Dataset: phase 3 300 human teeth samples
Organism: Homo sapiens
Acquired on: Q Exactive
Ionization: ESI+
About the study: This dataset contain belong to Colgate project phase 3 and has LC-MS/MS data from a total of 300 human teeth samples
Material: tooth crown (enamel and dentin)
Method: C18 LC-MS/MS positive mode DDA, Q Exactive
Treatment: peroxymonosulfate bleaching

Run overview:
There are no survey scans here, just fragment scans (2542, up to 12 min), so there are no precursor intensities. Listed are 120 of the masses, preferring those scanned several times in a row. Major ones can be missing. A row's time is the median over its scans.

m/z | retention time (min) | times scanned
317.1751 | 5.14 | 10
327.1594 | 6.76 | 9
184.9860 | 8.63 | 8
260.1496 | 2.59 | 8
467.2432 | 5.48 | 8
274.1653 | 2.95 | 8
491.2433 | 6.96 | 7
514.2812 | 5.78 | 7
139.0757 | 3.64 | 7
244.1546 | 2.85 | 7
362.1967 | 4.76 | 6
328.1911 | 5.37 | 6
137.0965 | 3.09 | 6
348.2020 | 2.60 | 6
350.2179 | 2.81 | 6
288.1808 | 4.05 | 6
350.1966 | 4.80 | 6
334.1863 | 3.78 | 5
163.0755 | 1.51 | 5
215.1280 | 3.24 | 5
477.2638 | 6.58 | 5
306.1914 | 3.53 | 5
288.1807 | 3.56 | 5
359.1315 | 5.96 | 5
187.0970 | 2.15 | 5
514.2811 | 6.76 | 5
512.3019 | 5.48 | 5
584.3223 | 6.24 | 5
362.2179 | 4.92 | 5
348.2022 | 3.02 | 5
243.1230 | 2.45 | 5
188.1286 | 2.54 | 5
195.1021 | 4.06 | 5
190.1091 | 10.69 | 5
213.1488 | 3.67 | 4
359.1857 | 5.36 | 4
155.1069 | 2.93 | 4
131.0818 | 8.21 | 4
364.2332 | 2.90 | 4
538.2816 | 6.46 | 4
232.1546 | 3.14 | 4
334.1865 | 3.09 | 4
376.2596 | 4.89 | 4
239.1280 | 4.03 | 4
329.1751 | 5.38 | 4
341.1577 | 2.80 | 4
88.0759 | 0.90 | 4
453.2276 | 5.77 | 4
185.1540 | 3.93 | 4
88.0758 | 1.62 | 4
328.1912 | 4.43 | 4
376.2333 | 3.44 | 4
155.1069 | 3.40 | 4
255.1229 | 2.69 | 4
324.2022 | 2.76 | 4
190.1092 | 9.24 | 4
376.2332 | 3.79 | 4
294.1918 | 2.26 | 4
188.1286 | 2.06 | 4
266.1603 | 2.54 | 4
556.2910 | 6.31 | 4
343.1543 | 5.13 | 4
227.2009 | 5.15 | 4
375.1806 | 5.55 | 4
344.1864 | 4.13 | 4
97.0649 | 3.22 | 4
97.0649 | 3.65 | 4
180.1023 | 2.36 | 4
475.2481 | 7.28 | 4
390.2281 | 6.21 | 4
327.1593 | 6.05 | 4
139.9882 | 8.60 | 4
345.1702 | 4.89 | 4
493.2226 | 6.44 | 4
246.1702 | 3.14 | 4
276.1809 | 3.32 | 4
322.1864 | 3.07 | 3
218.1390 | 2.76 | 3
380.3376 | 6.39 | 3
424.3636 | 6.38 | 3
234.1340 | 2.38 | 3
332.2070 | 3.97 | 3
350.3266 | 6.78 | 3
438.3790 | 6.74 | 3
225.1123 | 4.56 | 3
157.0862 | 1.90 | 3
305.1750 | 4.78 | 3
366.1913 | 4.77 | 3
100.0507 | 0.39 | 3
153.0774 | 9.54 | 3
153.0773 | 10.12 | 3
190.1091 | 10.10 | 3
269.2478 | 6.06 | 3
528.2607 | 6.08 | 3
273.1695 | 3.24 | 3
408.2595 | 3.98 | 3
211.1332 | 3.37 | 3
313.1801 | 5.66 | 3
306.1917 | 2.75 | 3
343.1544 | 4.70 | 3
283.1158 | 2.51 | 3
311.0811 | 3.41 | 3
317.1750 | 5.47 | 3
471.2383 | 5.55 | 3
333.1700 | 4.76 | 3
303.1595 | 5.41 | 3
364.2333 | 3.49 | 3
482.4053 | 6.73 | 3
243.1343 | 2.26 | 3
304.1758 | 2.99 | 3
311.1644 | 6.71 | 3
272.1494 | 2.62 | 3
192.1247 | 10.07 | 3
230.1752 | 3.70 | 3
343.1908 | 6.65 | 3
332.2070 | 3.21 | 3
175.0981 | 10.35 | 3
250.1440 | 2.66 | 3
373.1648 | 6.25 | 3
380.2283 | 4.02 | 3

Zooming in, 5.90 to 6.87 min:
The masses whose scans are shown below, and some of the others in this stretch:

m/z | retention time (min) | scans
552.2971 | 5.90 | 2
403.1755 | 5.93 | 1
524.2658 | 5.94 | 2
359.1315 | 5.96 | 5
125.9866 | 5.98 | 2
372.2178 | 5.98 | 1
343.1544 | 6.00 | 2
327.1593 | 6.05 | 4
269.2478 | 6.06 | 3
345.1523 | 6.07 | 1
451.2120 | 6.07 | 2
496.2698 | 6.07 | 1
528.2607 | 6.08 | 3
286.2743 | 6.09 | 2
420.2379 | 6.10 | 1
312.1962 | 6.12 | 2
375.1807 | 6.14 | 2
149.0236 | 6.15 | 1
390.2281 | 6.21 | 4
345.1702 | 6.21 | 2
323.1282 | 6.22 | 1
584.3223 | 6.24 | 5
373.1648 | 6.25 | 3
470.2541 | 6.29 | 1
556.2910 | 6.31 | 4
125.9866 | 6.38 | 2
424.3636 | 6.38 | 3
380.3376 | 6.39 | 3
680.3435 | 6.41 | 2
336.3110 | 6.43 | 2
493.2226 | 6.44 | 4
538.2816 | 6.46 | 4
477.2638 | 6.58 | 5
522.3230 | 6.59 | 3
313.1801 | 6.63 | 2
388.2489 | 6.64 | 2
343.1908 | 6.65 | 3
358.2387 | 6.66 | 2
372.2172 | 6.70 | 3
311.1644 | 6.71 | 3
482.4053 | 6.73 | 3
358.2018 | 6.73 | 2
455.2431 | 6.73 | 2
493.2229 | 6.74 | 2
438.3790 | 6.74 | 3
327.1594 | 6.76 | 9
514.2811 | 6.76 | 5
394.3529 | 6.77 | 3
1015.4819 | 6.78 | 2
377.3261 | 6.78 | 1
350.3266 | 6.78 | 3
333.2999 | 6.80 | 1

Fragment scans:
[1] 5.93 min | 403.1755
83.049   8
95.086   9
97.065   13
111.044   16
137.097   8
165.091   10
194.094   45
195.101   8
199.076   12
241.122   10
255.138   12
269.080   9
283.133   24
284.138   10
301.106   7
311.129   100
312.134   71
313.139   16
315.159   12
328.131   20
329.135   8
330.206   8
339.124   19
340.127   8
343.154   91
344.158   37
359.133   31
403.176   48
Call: C22H27O7+; most likely C22H26O7 as [M+H]+. No structure assigned. Confidence 0.96.
Peak assignments:
- 83.049 = C5H7O+
- 95.086 = C7H11+
- 97.065 = C6H9O+
- 111.044 = C6H7O2+
- 137.097 = C9H13O+
- 165.091 = C10H13O2+
- 194.094 = C11H14O3+•
- 195.101 = C11H15O3+
- 199.076 = C13H11O2+
- 241.122 = C16H17O2+ (C6H10O5 lost)
- 255.138 = C17H19O2+ (C5H8O5 lost)
- 283.133 = C18H19O3+ (C4H8O4 lost)
- 311.129 = C19H19O4+ (C3H8O3 lost)
- 315.159 = C19H23O4+ (C3H4O3 lost)
- 328.131 = C19H20O5+•
- 339.124 = C20H19O5+
- 343.154 = C20H23O5+ (C2H4O2 lost)
- 403.176 = precursor

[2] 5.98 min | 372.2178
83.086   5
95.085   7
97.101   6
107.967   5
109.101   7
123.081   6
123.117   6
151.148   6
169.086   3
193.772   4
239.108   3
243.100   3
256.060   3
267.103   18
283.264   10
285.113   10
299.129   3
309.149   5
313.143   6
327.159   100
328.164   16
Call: Precursor loses C2H7N to 327.159. Low-mass fragments fit 151.148 C11H19+, 123.117 C9H15+, 109.101 C8H13+, 97.101 C7H13+, 95.085 C7H11+. Ranked ion formulas (unconfirmed): C22H30NO4+, score 0.33. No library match.

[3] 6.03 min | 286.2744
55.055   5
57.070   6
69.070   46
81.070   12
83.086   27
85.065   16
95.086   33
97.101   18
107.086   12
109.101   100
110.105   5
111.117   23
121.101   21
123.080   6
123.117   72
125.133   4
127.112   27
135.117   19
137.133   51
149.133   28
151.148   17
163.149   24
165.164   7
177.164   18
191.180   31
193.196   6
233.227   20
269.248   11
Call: C17H36NO2+; most likely C17H32O2 as [M+NH4]+. No structure assigned. Confidence 0.97.
Peak assignments:
- 55.055 = C4H7+
- 57.070 = C4H9+
- 69.070 = C5H9+
- 81.070 = C6H9+
- 83.086 = C6H11+
- 85.065 = C5H9O+
- 95.086 = C7H11+
- 97.101 = C7H13+ (C10H23NO2 lost)
- 107.086 = C8H11+
- 109.101 = C8H13+
- 111.117 = C8H15+ (C9H21NO2 lost)
- 121.101 = C9H13+
- 123.117 = C9H15+
- 125.133 = C9H17+ (C8H19NO2 lost)
- 127.112 = C8H15O+ (C9H21NO lost)
- 135.117 = C10H15+
- 137.133 = C10H17+
- 149.133 = C11H17+
- 151.148 = C11H19+
- 191.180 = C14H23+
- 193.196 = C14H25+
- 233.227 = C17H29+ (2 H2O + NH3 lost)
- 269.248 = C17H33O2+ (NH3 lost)

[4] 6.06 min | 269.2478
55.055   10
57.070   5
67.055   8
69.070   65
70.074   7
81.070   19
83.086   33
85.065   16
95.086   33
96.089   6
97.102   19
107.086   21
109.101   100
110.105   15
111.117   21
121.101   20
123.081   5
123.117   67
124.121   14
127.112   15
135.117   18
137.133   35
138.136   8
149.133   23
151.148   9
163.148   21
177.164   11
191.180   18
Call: Appears at about the same time as scan 3, and the two masses fit one molecule, C17H32O2, as [M+NH4]+ there and [M+H]+ here. The ion is then C17H33O2+.
Candidates for C17H32O2 [M+H]+, with the chance of each:
- CC(O)CC1C(C)(O)CCC2C(C)(C)CCCC21C: 16%
- something else: 84%
Peak assignments:
- 55.055 = C4H7+
- 57.070 = C4H9+
- 67.055 = C5H7+
- 69.070 = C5H9+
- 81.070 = C6H9+ (C11H24O2 lost)
- 83.086 = C6H11+ (C11H22O2 lost)
- 85.065 = C5H9O+ (C12H24O lost)
- 95.086 = C7H11+ (C10H22O2 lost)
- 97.102 = C7H13+ (C10H20O2 lost)
- 107.086 = C8H11+
- 109.101 = C8H13+ (C9H20O2 lost)
- 111.117 = C8H15+ (C9H18O2 lost)
- 121.101 = C9H13+
- 123.117 = C9H15+ (C8H18O2 lost)
- 127.112 = C8H15O+ (C9H18O lost)
- 135.117 = C10H15+
- 137.133 = C10H17+ (C7H16O2 lost)
- 151.148 = C11H19+ (C6H14O2 lost)
- 191.180 = C14H23+

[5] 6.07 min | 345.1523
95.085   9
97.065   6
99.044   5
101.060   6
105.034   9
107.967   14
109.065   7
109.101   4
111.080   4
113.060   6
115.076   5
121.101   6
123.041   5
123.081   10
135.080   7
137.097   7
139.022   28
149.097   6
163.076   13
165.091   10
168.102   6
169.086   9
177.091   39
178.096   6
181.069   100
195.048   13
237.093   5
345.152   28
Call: Low-mass fragments fit 149.097 C10H13O+, 137.097 C9H13O+, 121.101 C9H13+, 115.076 C6H11O2+, 113.060 C6H9O2+, 109.065 C7H9O+, 95.085 C7H11+. Ranked ion formulas (unconfirmed): C20H25O3S+, score 0.34. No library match.

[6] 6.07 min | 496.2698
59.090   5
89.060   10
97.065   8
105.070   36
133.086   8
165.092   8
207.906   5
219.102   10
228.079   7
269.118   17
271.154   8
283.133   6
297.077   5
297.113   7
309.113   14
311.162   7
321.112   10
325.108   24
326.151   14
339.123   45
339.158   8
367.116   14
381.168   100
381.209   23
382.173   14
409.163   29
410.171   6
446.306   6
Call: Best ion formula, uncertain: C29H38NO6+. Confidence 0.63.
Peak assignments:
- 97.065 = C6H9O+
- 105.070 = C8H9+
- 165.092 = C10H13O2+
- 219.102 = C13H15O3+
- 269.118 = C17H17O3+
- 271.154 = C14H23O5+
- 283.133 = C18H19O3+
- 297.077 = C17H13O5+ (C12H25NO lost)
- 297.113 = C18H17O4+ (C11H21NO2 lost)
- 309.113 = C19H17O4+ (C10H21NO2 lost)
- 321.112 = C20H17O4+ (C9H21NO2 lost)
- 325.108 = C19H17O5+ (C10H21NO lost)
- 326.151 = C20H22O4+•
- 339.123 = C20H19O5+ (C9H19NO lost)
- 339.158 = C21H23O4+ (C8H15NO2 lost)

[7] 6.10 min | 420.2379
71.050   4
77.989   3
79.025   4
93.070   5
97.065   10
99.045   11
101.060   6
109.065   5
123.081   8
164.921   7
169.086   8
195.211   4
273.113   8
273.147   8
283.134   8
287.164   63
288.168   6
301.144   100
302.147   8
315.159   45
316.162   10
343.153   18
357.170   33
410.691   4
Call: Ranked ion formulas (unconfirmed): C23H34NO6+, score 0.53. If C23H34NO6+: assigned product ions: 357.170 C21H25O5+, 343.153 C20H23O5+, 315.159 C19H23O4+, 301.144 C18H21O4+, 287.164 C18H23O3+, 273.113 C16H17O4+, 169.086 C9H13O3+, 109.065 C7H9O+, 101.060 C5H9O2+, 99.045 C5H7O2+, 97.065 C6H9O+, 93.070 C7H9+. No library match.

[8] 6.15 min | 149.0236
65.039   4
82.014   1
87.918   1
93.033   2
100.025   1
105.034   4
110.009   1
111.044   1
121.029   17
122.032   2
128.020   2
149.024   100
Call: The ion is C8H5O3+. Confidence 1.00.
Peak assignments:
- 65.039 = C5H5+ (C3O3 lost)
- 93.033 = C6H5O+ (C2O2 lost)
- 105.034 = C7H5O+ (CO2 lost)
- 121.029 = C7H5O2+ (CO lost)
- 149.024 = precursor

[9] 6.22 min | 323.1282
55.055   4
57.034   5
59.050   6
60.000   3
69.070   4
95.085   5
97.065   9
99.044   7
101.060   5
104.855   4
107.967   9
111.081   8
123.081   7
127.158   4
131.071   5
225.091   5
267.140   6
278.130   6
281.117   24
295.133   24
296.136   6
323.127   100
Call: The ion is C20H19O4+. Confidence 0.99.
Peak assignments:
- 55.055 = C4H7+
- 57.034 = C3H5O+
- 59.050 = C3H7O+
- 69.070 = C5H9+
- 95.085 = C7H11+
- 97.065 = C6H9O+
- 99.044 = C5H7O2+
- 101.060 = C5H9O2+
- 111.081 = C7H11O+
- 131.071 = C6H11O3+ (C14H8O lost)
- 225.091 = C15H13O2+ (C5H6O2 lost)
- 267.140 = C18H19O2+ (C2O2 lost)
- 278.130 = C19H18O2+•
- 281.117 = C18H17O3+ (C2H2O lost)
- 295.133 = C19H19O3+ (CO lost)
- 323.127 = precursor

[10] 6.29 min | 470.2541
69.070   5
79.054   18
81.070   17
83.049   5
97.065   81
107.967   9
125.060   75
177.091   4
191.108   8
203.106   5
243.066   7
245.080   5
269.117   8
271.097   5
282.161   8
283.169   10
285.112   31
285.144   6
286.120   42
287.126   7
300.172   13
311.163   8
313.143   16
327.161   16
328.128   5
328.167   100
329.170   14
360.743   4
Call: C27H36NO6+; most likely C27H32O6 as [M+NH4]+. No structure assigned. Confidence 0.90.
Peak assignments:
- 69.070 = C5H9+
- 79.054 = C6H7+
- 81.070 = C6H9+
- 83.049 = C5H7O+
- 97.065 = C6H9O+
- 125.060 = C7H9O2+
- 191.108 = C12H15O2+
- 203.106 = C13H15O2+
- 243.066 = C14H11O4+
- 245.080 = C14H13O4+
- 269.117 = C17H17O3+
- 271.097 = C16H15O4+ (C11H21NO2 lost)
- 283.169 = C19H23O2+ (C8H13NO4 lost)
- 285.112 = C17H17O4+ (C10H19NO2 lost)
- 286.120 = C17H18O4+•
- 300.172 = C19H24O3+•
- 311.163 = C20H23O3+ (C7H13NO3 lost)
- 313.143 = C19H21O4+ (C8H15NO2 lost)
- 327.161 = C20H23O4+ (C7H13NO2 lost)
- 328.167 = C20H24O4+•

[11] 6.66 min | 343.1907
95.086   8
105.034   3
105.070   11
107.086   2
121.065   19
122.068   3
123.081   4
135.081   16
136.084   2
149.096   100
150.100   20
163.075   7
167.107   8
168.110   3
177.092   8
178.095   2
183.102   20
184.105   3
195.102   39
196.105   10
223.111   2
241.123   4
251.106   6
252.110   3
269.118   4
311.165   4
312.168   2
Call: C21H27O4+; most likely C21H26O4 as [M+H]+. No structure assigned. Confidence 0.95.
Candidates, with the chance of each:
- Cinerin ii, CC=CCC1=C(C)C(OC(=O)C2C(C=C(C)C(=O)OC)C2(C)C)CC1=O as [M+H-H2O]+: 15%
- Trichoether B, CC=CC=CC=C(C=O)C(OCc1c(O)cccc1CCC)C(C)=O as [M+H]+: 7%
- something else: 78%
Peak assignments:
- 95.086 = C7H11+
- 105.070 = C8H9+
- 121.065 = C8H9O+
- 135.081 = C9H11O+
- 149.096 = C10H13O+ (C11H14O3 lost)
- 163.075 = C10H11O2+ (C11H16O2 lost)
- 167.107 = C10H15O2+ (C11H12O2 lost)
- 177.092 = C11H13O2+ (C10H14O2 lost)
- 183.102 = C10H15O3+ (C11H12O lost)
- 195.102 = C11H15O3+ (C10H12O lost)
- 241.123 = C16H17O2+ (C5H10O2 lost)

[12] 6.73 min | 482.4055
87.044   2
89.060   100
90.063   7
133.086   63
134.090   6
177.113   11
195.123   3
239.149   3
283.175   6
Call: C25H56NO7+; most likely C25H52O7 as [M+NH4]+. No structure assigned. Confidence 0.96.
Candidates for C25H52O7 [M+NH4]+, with the chance of each:
- CCCCCCCCCCCCCOCCOCCOCCOCCOCCOCCO: 38%
- something else: 62%
Peak assignments:
- 283.175 = C12H27O7+ (C13H29N lost)

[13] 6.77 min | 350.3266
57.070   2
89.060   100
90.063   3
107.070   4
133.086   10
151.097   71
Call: Tentatively 2-[2-(2-tridecoxyethoxy)ethoxy]ethanol, CCCCCCCCCCCCCOCCOCCOCCO or a related isomer (C19H40O4, [M+NH4]+). Confidence 0.50.
Peak assignments:
- 107.070 = C4H11O3+
- 151.097 = C6H15O4+ (C13H29N lost)

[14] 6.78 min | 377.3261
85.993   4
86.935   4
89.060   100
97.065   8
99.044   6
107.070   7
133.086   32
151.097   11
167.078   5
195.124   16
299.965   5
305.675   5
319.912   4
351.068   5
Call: Tentatively 2-[2-[2-(2-tridecoxyethoxy)ethoxy]ethoxy]ethanol, CCCCCCCCCCCCCOCCOCCOCCOCCO or a related isomer (C21H44O5, [M+H]+). Confidence 0.51.
Candidates for C21H44O5 [M+H]+, with the chance of each:
- 2-[2-[2-(2-tridecoxyethoxy)ethoxy]ethoxy]ethanol, CCCCCCCCCCCCCOCCOCCOCCOCCO: 42%
- something else: 58%
Peak assignments:
- 97.065 = C6H9O+
- 99.044 = C5H7O2+
- 107.070 = C4H11O3+
- 151.097 = C6H15O4+
- 195.124 = C8H19O5+ (C13H26 lost)

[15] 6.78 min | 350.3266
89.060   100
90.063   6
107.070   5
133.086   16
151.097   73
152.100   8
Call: Tentatively 2-[2-(2-tridecoxyethoxy)ethoxy]ethanol, CCCCCCCCCCCCCOCCOCCOCCO or a related isomer (C19H40O4, [M+NH4]+). Confidence 0.50. Class: Organooxygen compounds.
Peak assignments:
- 107.070 = C4H11O3+
- 151.097 = C6H15O4+ (C13H29N lost)

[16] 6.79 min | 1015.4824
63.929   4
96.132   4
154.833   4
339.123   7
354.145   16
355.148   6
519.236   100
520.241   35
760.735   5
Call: Best ion formula, uncertain: C58H72NaO14+. Confidence 0.79.
Peak assignments:
- 354.145 = C19H23NaO5+•

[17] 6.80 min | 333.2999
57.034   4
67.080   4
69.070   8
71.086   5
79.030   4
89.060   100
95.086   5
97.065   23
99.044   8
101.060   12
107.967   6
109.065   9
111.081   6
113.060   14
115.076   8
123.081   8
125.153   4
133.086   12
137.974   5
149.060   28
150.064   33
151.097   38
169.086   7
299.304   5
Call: Appears at about the same time as scan 13, and the two masses fit one molecule, C19H40O4, as [M+NH4]+ there and [M+H]+ here. Tentatively 2-[2-(2-tridecoxyethoxy)ethoxy]ethanol, CCCCCCCCCCCCCOCCOCCOCCO or a related isomer (C19H40O4, [M+H]+). Confidence 0.65.
Peak assignments:
- 57.034 = C3H5O+
- 69.070 = C5H9+
- 71.086 = C5H11+
- 95.086 = C7H11+
- 97.065 = C6H9O+
- 99.044 = C5H7O2+
- 101.060 = C5H9O2+
- 109.065 = C7H9O+
- 111.081 = C7H11O+
- 113.060 = C6H9O2+
- 115.076 = C6H11O2+
- 151.097 = C6H15O4+ (C13H26 lost)

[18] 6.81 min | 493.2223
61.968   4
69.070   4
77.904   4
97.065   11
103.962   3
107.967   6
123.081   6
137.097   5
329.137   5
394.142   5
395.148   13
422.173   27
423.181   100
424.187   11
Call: Ranked ion formulas (unconfirmed): C29H33O7+, score 0.85. If C29H33O7+: assigned ions: 423.181 C25H27O6+, 395.148 C23H23O6+, 137.097 C9H13O+, 97.065 C6H9O+, 69.070 C5H9+. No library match.

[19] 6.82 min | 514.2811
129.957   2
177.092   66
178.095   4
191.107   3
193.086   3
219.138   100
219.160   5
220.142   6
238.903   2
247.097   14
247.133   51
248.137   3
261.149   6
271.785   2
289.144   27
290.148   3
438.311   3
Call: Best ion formula, uncertain: C29H40NO7+. Confidence 0.60.
Candidates for C29H36O7 [M+NH4]+, with the chance of each:
- CCCc1c(OCCCOc2ccc(C(C)=O)c(O)c2CC2CC2)ccc2c1OC(C(=O)OC)CC2: 4%
- C=CCc1c(OCCCOc2ccc3c(c2CCC)OC(C(=O)OC)CC3)ccc(C(C)=O)c1OC: 4%
- CCCc1c(OCCCOc2ccc(C(C)=O)c(OC)c2CC2CC2)ccc2c1OC(C(=O)O)CC2: 3%
- something else: 89%
Peak assignments:
- 177.092 = C11H13O2+
- 219.138 = C14H19O2+
- 219.160 = C11H23O4+
- 247.097 = C14H15O4+
- 247.133 = C15H19O3+
- 261.149 = C16H21O3+
- 289.144 = C17H21O4+

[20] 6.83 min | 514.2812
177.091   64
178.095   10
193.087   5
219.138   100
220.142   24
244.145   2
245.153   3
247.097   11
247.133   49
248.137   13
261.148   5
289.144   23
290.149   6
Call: Tentatively C=C(C)C(=O)OCCOCCOc1ccc(C(C)(C)c2ccc(OCCOC(=O)C(=C)C)cc2)cc1 or a related isomer (C29H36O7, [M+NH4]+). A better scan would help confirm this. Confidence 0.69.
Candidates for C29H36O7 [M+NH4]+, with the chance of each:
- C=C(C)C(=O)OCCOCCOc1ccc(C(C)(C)c2ccc(OCCOC(=O)C(=C)C)cc2)cc1: 32%
- something else: 68%
Peak assignments:
- 177.091 = C11H13O2+
- 193.087 = C11H13O3+
- 219.138 = C14H19O2+
- 247.097 = C14H15O4+
- 247.133 = C15H19O3+
- 261.148 = C16H21O3+
- 289.144 = C17H21O4+

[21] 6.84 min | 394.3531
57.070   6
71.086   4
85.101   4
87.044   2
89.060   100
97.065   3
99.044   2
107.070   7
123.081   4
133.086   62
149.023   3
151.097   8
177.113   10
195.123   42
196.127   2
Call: Elutes with scan 14, and together they fit one molecule, C21H44O5, as [M+H]+ there and [M+NH4]+ here. So this ion is probably C21H48NO5+.
Candidates for C21H44O5 [M+NH4]+, with the chance of each:
- 2-[2-[2-(2-tridecoxyethoxy)ethoxy]ethoxy]ethanol, CCCCCCCCCCCCCOCCOCCOCCOCCO: 13%
- 2-[2-[2-(2-tridecan-7-yloxyethoxy)ethoxy]ethoxy]ethanol, CCCCCCC(CCCCCC)OCCOCCOCCOCCO: 6%
- CCCCCCCCCCCC(C)OCCOCCOCCOCCO (in silico): 4%
- something else: 77%
Peak assignments:
- 57.070 = C4H9+
- 71.086 = C5H11+
- 85.101 = C6H13+
- 107.070 = C4H11O3+
- 151.097 = C6H15O4+
- 195.123 = C8H19O5+ (C13H29N lost)

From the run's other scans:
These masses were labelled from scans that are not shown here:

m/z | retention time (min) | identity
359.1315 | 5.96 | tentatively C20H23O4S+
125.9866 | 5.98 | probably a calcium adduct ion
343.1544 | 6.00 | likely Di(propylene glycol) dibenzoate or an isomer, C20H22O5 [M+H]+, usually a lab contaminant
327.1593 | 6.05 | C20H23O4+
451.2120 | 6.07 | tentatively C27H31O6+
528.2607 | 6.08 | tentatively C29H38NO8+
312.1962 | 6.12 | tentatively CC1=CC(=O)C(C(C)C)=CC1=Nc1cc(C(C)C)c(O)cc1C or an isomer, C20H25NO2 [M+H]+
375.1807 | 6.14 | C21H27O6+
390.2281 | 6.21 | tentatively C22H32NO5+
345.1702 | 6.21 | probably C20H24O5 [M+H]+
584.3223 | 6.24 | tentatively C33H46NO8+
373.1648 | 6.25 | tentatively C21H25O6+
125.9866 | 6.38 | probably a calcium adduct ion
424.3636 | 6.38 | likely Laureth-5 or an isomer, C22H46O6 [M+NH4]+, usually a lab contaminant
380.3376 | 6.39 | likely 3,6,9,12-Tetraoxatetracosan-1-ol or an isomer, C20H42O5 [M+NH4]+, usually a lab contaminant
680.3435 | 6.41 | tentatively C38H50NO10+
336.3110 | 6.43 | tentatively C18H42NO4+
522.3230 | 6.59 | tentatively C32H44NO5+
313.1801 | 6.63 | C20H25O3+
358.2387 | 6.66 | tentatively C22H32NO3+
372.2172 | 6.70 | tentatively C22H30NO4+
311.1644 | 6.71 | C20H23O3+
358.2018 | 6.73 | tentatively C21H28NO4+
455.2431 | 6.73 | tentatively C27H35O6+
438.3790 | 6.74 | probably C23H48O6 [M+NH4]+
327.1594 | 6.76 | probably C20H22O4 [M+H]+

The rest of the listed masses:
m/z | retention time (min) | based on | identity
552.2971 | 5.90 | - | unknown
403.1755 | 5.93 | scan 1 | probably C22H26O7 [M+H]+
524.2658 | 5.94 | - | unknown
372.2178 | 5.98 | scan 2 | unknown
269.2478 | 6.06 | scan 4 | probably C17H32O2 [M+H]+
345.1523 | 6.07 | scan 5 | unknown
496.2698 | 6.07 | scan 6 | tentatively C29H38NO6+
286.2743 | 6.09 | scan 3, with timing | probably [M+NH4]+ of the molecule that gives 269.2478 (C17H32O2)
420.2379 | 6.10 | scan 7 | unknown
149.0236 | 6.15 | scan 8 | C8H5O3+
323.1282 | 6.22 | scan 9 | C20H19O4+
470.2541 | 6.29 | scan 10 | probably C27H32O6 [M+NH4]+
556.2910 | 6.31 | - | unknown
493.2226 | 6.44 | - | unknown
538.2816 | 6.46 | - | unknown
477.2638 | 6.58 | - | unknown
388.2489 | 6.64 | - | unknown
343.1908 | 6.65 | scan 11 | probably C21H26O4 [M+H]+
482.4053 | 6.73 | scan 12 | probably C25H52O7 [M+NH4]+
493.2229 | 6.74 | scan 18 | unknown
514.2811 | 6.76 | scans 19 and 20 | tentatively C=C(C)C(=O)OCCOCCOc1ccc(C(C)(C)c2ccc(OCCOC(=O)C(=C)C)cc2)cc1 or an isomer, C29H36O7 [M+NH4]+, usually a lab contaminant
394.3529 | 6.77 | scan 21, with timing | probably [M+NH4]+ of the molecule that gives 377.3261 (C21H44O5), usually a lab contaminant
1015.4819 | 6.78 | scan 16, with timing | probably [2M+Na]+ of the molecule that gives 514.2811 (C29H36O7), usually a lab contaminant
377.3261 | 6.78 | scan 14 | tentatively 2-[2-[2-(2-tridecoxyethoxy)ethoxy]ethoxy]ethanol or an isomer, C21H44O5 [M+H]+, usually a lab contaminant
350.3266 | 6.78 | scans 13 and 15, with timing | probably [M+NH4]+ of the molecule that gives 333.2999 (tentatively 2-[2-(2-tridecoxyethoxy)ethoxy]ethanol or an isomer), usually a lab contaminant
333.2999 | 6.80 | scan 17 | tentatively 2-[2-(2-tridecoxyethoxy)ethoxy]ethanol or an isomer, C19H40O4 [M+H]+, usually a lab contaminant

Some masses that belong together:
- At 6.06 min, 2 masses probably come from one molecule, C17H32O2: 269.2478 [M+H]+ and 286.2743 [M+NH4]+.
- At 6.76 min, 2 masses probably come from one molecule, tentatively C=C(C)C(=O)OCCOCCOc1ccc(C(C)(C)c2ccc(OCCOC(=O)C(=C)C)cc2)cc1 or an isomer (C29H36O7), usually a lab contaminant: 514.2811 [M+NH4]+ and 1015.4819 [2M+Na]+.
- At 6.78 min, 2 masses probably come from one molecule, tentatively 2-[2-[2-(2-tridecoxyethoxy)ethoxy]ethoxy]ethanol or an isomer (C21H44O5), usually a lab contaminant: 377.3261 [M+H]+ and 394.3529 [M+NH4]+.
- At 6.80 min, 2 masses probably come from one molecule, tentatively 2-[2-(2-tridecoxyethoxy)ethoxy]ethanol or an isomer (C19H40O4), usually a lab contaminant: 333.2999 [M+H]+ and 350.3266 [M+NH4]+.